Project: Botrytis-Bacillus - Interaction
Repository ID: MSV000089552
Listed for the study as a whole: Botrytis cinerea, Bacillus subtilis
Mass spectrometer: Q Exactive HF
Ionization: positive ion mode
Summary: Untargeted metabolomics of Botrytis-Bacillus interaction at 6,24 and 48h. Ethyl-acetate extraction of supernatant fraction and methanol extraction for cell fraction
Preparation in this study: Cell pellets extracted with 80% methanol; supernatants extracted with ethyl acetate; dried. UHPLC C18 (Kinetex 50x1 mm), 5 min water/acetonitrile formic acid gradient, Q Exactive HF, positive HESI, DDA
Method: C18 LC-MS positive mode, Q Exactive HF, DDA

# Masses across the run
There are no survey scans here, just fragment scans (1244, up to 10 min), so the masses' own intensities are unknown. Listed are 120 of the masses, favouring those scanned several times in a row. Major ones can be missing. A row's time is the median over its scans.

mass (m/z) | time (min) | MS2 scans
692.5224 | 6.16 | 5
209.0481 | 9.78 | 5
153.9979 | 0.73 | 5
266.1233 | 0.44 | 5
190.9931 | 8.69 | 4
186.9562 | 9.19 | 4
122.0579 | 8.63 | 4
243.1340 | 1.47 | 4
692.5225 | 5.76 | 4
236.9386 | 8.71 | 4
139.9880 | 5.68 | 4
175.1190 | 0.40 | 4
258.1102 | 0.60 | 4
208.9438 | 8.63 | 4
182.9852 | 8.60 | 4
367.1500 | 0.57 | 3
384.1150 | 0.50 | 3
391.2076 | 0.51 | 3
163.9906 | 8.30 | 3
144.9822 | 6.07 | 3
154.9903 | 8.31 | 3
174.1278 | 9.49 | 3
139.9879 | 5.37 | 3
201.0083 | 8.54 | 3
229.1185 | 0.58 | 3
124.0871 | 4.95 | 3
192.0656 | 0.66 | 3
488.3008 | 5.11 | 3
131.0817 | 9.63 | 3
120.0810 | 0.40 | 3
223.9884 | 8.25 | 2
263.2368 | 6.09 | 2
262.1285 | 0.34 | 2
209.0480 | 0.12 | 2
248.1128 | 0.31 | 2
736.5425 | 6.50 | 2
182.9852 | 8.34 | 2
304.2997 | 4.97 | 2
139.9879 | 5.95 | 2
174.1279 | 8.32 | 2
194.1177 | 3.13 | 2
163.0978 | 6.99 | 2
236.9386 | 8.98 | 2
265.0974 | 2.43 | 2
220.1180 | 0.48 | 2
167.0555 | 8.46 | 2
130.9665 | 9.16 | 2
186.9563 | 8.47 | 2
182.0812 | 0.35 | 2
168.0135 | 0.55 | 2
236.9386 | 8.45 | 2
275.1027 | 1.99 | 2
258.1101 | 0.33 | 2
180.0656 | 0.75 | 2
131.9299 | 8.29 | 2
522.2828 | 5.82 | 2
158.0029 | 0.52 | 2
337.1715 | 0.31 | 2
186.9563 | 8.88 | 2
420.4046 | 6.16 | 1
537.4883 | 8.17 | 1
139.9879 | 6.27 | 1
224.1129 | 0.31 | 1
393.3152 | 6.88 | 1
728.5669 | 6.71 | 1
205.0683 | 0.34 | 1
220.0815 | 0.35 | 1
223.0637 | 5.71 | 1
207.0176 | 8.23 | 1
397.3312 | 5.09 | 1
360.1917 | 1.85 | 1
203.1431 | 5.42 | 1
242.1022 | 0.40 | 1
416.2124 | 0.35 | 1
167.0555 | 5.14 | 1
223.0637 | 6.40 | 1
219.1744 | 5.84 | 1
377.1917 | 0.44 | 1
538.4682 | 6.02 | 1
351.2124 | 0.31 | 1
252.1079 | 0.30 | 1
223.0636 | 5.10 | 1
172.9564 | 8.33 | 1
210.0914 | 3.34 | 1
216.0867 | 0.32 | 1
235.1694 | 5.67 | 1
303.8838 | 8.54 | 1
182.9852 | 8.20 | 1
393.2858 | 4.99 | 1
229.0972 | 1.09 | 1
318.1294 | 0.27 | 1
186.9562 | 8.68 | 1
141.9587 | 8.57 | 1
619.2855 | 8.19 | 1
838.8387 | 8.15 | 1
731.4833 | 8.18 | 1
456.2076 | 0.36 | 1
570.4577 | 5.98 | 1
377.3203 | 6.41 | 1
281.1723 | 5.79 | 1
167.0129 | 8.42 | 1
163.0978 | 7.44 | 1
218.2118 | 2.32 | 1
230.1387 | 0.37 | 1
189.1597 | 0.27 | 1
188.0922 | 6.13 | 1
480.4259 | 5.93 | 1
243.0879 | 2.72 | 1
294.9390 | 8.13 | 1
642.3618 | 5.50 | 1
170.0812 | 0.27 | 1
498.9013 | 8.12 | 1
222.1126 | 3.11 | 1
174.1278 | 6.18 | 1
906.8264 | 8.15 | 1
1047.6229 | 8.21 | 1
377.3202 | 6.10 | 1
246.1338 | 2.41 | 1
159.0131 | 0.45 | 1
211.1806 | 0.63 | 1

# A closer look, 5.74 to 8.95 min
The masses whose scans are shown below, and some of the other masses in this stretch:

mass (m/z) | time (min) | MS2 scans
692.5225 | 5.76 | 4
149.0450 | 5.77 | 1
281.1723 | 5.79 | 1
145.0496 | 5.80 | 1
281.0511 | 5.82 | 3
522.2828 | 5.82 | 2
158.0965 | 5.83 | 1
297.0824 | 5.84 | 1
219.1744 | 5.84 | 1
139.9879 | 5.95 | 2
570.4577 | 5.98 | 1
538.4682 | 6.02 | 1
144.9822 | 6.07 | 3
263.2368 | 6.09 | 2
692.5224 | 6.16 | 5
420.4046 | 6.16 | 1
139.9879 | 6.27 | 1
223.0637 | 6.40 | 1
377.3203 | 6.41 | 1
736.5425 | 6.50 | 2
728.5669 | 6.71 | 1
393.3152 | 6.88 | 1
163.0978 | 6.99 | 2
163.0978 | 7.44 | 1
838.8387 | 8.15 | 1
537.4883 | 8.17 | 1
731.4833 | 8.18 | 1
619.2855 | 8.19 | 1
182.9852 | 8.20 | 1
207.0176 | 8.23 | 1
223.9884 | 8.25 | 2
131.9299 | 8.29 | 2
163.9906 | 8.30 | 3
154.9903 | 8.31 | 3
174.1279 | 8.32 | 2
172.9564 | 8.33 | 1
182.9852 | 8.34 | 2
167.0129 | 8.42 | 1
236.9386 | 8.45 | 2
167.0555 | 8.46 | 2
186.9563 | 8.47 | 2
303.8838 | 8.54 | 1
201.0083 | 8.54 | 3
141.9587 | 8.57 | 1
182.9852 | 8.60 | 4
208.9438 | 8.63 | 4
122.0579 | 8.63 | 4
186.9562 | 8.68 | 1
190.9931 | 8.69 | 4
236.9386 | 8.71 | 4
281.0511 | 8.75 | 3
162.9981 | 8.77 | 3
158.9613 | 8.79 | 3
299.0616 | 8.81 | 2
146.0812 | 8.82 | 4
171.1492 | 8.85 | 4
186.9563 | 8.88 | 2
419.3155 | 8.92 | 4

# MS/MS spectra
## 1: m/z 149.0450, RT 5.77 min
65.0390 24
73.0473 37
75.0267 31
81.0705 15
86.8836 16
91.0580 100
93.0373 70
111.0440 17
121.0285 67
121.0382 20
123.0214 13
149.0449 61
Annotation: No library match. Formula: undetermined. By mass alone: 111.0440 C6H7O2+.

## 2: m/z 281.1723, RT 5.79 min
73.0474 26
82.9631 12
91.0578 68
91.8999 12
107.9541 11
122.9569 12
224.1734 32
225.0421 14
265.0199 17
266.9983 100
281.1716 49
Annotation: Likely siloxane background ion. Estimated probability 0.95.

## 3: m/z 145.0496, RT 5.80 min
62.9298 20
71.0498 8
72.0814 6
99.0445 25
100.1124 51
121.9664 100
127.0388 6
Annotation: The ion is C6H9O4+. May be an in-source fragment. Much of the strong signal is not assigned to this ion.

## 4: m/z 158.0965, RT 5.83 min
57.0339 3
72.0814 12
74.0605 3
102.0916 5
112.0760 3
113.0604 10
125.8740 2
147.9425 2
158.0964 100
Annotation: Best ion formula, uncertain: C11H12N+. May be an in-source fragment.

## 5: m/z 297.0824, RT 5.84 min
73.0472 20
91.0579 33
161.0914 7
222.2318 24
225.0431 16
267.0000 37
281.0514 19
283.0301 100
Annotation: Reads as iron adduct ion (FeC10H25O4S+). Estimated probability 0.68.

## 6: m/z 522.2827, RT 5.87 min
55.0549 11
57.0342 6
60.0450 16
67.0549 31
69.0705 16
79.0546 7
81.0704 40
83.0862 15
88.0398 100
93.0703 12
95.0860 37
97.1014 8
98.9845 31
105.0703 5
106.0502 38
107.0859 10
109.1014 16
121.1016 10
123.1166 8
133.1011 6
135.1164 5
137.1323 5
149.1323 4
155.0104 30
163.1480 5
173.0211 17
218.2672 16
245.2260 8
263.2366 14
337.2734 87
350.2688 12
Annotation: A weak lead: LPS 18:2, C24H44NO9P, [M+H]+. Estimated probability 0.66.
Assigned peaks:
- m/z 55.0549 C4H7+
- m/z 57.0342 C3H5O+
- m/z 60.0450 C2H6NO+
- m/z 67.0549 C5H7+
- m/z 69.0705 C5H9+
- m/z 79.0546 C6H7+
- m/z 81.0704 C6H9+
- m/z 83.0862 C6H11+
- m/z 88.0398 C3H6NO2+
- m/z 93.0703 C7H9+
- m/z 95.0860 C7H11+
- m/z 97.1014 C7H13+
- m/z 98.9845 H4O4P+
- m/z 105.0703 C8H9+
- m/z 106.0502 C3H8NO3+
- m/z 107.0859 C8H11+
- m/z 109.1014 C8H13+
- m/z 121.1016 C9H13+
- m/z 123.1166 C9H15+
- m/z 133.1011 C10H13+
- m/z 135.1164 C10H15+
- m/z 137.1323 C10H17+
- m/z 149.1323 C11H17+
- m/z 155.0104 C3H8O5P+
- m/z 163.1480 C12H19+
- m/z 173.0211 C3H10O6P+
- m/z 245.2260 C18H29+
- m/z 263.2366 C18H31O+
- m/z 337.2734 C21H37O3+
- m/z 350.2688 C21H36NO3+

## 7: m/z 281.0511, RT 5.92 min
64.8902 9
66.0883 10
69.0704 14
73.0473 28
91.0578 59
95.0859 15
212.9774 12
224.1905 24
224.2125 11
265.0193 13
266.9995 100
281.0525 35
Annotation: Likely siloxane background ion. Estimated probability 0.95.

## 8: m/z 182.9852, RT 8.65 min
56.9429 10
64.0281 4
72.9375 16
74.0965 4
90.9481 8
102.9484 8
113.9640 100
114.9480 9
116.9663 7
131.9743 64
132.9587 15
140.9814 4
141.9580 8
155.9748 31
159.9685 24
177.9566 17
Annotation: Likely inorganic or metal-containing ion. Estimated probability 0.80.

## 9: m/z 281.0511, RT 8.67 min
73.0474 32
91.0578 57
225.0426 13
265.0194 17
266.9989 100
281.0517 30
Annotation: Likely siloxane background ion. Estimated probability 0.95.

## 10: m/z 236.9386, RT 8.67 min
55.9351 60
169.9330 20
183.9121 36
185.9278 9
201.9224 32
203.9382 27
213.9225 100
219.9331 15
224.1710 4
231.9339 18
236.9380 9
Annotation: Likely inorganic or metal-containing ion. Estimated probability 0.80.

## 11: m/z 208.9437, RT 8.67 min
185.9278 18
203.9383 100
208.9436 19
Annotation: Likely inorganic or metal-containing ion. This scan alone may not settle the call. Estimated probability 0.78.

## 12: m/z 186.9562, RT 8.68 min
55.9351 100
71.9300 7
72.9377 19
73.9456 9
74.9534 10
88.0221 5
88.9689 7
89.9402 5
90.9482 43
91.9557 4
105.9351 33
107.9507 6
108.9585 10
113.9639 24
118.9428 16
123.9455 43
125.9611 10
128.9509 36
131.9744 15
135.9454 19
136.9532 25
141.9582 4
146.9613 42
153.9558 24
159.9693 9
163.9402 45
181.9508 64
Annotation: Likely inorganic or metal-containing ion. Estimated probability 0.80.

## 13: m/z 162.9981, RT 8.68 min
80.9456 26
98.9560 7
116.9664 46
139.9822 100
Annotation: Likely inorganic or metal-containing ion. Estimated probability 0.80.

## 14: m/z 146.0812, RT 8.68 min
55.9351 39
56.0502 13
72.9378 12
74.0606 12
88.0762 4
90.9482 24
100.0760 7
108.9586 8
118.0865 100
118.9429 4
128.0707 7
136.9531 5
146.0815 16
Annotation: C6H12NO3+; most likely C6H11NO3 as [M+H]+. No structure assigned. Estimated probability 0.70.
Assigned peaks:
- m/z 56.0502 C3H6N+ (loss of C3H6O3)
- m/z 74.0606 C3H8NO+ (loss of C3H4O2)
- m/z 88.0762 C4H10NO+ (loss of C2H2O2)
- m/z 100.0760 C5H10NO+ (loss of CH2O2)
- m/z 118.0865 C5H12NO2+ (loss of CO)
- m/z 128.0707 C6H10NO2+ (loss of H2O)
- m/z 146.0815 precursor
Structure candidates, most likely first:
- 4-(2-hydroxyethyl)morpholin-2-one, O=C1CN(CCO)CCO1 as [M+H]+ 34%
- Bicine, O=C(O)CN(CCO)CCO as [M+H-H2O]+ 25%
- something else 41%

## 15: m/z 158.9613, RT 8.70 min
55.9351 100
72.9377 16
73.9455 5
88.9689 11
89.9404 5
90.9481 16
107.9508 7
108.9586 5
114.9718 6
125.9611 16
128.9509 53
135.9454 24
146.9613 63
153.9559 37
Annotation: Likely salt cluster ion. Estimated probability 0.80.

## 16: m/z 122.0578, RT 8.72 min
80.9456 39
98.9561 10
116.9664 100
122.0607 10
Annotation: Likely inorganic or metal-containing ion. Estimated probability 0.80.

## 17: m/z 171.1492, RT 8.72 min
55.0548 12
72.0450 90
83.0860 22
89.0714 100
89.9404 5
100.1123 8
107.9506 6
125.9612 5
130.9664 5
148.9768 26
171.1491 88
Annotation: C9H19N2O+; most likely C9H18N2O as [M+H]+. No structure assigned. Estimated probability 0.89.
Assigned peaks:
- m/z 55.0548 C4H7+
- m/z 72.0450 C3H6NO+ (loss of C6H13N)
- m/z 83.0860 C6H11+ (loss of C3H8N2O)
- m/z 89.0714 C3H9N2O+ (loss of C6H10)
- m/z 100.1123 C6H14N+ (loss of C3H5NO)
- m/z 171.1491 precursor
Structure candidates for C9H18N2O [M+H]+, most likely first:
- 3-Cyclohexyl-1,1-dimethylurea, CN(C)C(=O)NC1CCCCC1 28%
- something else 72%

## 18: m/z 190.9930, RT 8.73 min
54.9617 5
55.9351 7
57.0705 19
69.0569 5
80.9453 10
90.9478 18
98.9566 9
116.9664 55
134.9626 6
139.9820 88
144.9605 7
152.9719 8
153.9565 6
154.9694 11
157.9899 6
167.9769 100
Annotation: Likely inorganic or metal-containing ion. Estimated probability 0.80.

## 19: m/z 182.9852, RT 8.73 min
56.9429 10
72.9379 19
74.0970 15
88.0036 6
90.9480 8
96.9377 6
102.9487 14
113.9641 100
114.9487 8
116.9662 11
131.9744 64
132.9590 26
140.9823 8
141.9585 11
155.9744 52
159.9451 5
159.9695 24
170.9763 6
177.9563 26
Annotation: Likely inorganic or metal-containing ion. Estimated probability 0.80.

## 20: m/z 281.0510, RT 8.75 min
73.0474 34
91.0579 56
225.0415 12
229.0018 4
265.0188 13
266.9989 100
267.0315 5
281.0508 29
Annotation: Likely siloxane background ion. Estimated probability 0.95.

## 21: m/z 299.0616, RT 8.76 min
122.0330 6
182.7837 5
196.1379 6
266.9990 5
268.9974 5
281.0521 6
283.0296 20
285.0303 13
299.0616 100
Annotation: Likely metal adduct ion. Estimated probability 0.52.

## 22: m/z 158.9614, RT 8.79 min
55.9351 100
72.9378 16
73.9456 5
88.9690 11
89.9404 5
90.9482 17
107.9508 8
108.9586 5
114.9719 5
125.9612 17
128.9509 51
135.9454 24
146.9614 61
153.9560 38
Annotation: Likely salt cluster ion. Estimated probability 0.80.

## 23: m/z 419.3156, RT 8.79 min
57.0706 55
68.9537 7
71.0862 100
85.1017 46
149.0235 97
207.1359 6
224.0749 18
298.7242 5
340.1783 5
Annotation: C26H43O4+; most likely C26H42O4 as [M+H]+. No structure assigned. Estimated probability 0.97. Likely class: Benzene and substituted derivatives.
Assigned peaks:
- m/z 57.0706 C4H9+
- m/z 71.0862 C5H11+
- m/z 85.1017 C6H13+
- m/z 149.0235 C8H5O3+

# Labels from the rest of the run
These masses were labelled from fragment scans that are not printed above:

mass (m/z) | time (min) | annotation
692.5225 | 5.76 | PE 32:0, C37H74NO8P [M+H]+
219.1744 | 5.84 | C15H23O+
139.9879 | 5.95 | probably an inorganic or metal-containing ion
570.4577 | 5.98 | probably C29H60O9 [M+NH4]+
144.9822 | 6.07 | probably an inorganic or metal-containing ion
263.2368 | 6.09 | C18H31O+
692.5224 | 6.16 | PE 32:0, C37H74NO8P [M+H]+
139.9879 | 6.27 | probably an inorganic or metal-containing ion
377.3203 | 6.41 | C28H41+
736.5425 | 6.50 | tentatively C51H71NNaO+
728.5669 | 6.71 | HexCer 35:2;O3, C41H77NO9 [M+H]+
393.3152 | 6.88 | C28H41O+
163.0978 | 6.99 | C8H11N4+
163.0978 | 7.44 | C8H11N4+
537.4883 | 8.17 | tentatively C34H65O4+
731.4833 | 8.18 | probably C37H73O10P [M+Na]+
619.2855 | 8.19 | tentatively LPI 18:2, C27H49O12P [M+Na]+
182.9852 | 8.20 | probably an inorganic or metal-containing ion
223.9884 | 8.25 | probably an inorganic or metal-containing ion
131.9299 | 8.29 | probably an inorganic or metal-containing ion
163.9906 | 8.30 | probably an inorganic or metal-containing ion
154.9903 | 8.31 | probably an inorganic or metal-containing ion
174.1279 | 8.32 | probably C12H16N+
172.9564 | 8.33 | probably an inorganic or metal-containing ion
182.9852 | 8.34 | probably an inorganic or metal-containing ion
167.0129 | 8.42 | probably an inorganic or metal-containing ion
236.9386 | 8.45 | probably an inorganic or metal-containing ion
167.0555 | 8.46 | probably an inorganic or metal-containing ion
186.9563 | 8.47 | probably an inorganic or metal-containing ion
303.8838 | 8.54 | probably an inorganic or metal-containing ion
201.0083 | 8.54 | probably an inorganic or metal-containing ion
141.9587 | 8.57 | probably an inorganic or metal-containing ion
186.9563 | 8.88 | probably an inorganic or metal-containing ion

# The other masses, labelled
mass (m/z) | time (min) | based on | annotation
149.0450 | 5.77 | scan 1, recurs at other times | unknown (perhaps background, or a peak's tail)
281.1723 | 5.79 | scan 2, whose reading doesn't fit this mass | unknown
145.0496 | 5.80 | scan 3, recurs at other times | probably C6H9O4+ (the spectrum may be mixed) (perhaps background, or a peak's tail)
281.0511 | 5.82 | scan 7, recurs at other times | probably a siloxane background ion (perhaps background, or a peak's tail)
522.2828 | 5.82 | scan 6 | tentatively LPS 18:2, C24H44NO9P [M+H]+
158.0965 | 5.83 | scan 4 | tentatively C11H12N+
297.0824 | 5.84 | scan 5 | probably an iron adduct ion
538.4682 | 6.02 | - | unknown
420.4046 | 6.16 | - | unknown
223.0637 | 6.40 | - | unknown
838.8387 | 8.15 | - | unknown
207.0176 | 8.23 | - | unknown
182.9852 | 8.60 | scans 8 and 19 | probably an inorganic or metal-containing ion
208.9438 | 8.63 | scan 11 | probably an inorganic or metal-containing ion
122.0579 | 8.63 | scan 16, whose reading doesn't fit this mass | unknown
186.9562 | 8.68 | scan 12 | probably an inorganic or metal-containing ion
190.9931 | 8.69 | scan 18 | probably an inorganic or metal-containing ion
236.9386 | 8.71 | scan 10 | probably an inorganic or metal-containing ion
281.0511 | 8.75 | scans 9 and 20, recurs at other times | probably a siloxane background ion (perhaps background, or a peak's tail)
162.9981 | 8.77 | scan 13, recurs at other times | probably an inorganic or metal-containing ion (perhaps background, or a peak's tail)
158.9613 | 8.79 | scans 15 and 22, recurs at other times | probably a salt cluster ion (perhaps background, or a peak's tail)
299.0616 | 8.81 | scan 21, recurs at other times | probably a metal adduct ion (perhaps background, or a peak's tail)
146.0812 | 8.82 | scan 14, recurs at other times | probably C6H11NO3 [M+H]+ (perhaps background, or a peak's tail)
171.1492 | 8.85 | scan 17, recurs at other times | probably C9H18N2O [M+H]+ (perhaps background, or a peak's tail)
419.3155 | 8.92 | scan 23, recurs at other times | probably C26H42O4 [M+H]+ (perhaps background, or a peak's tail)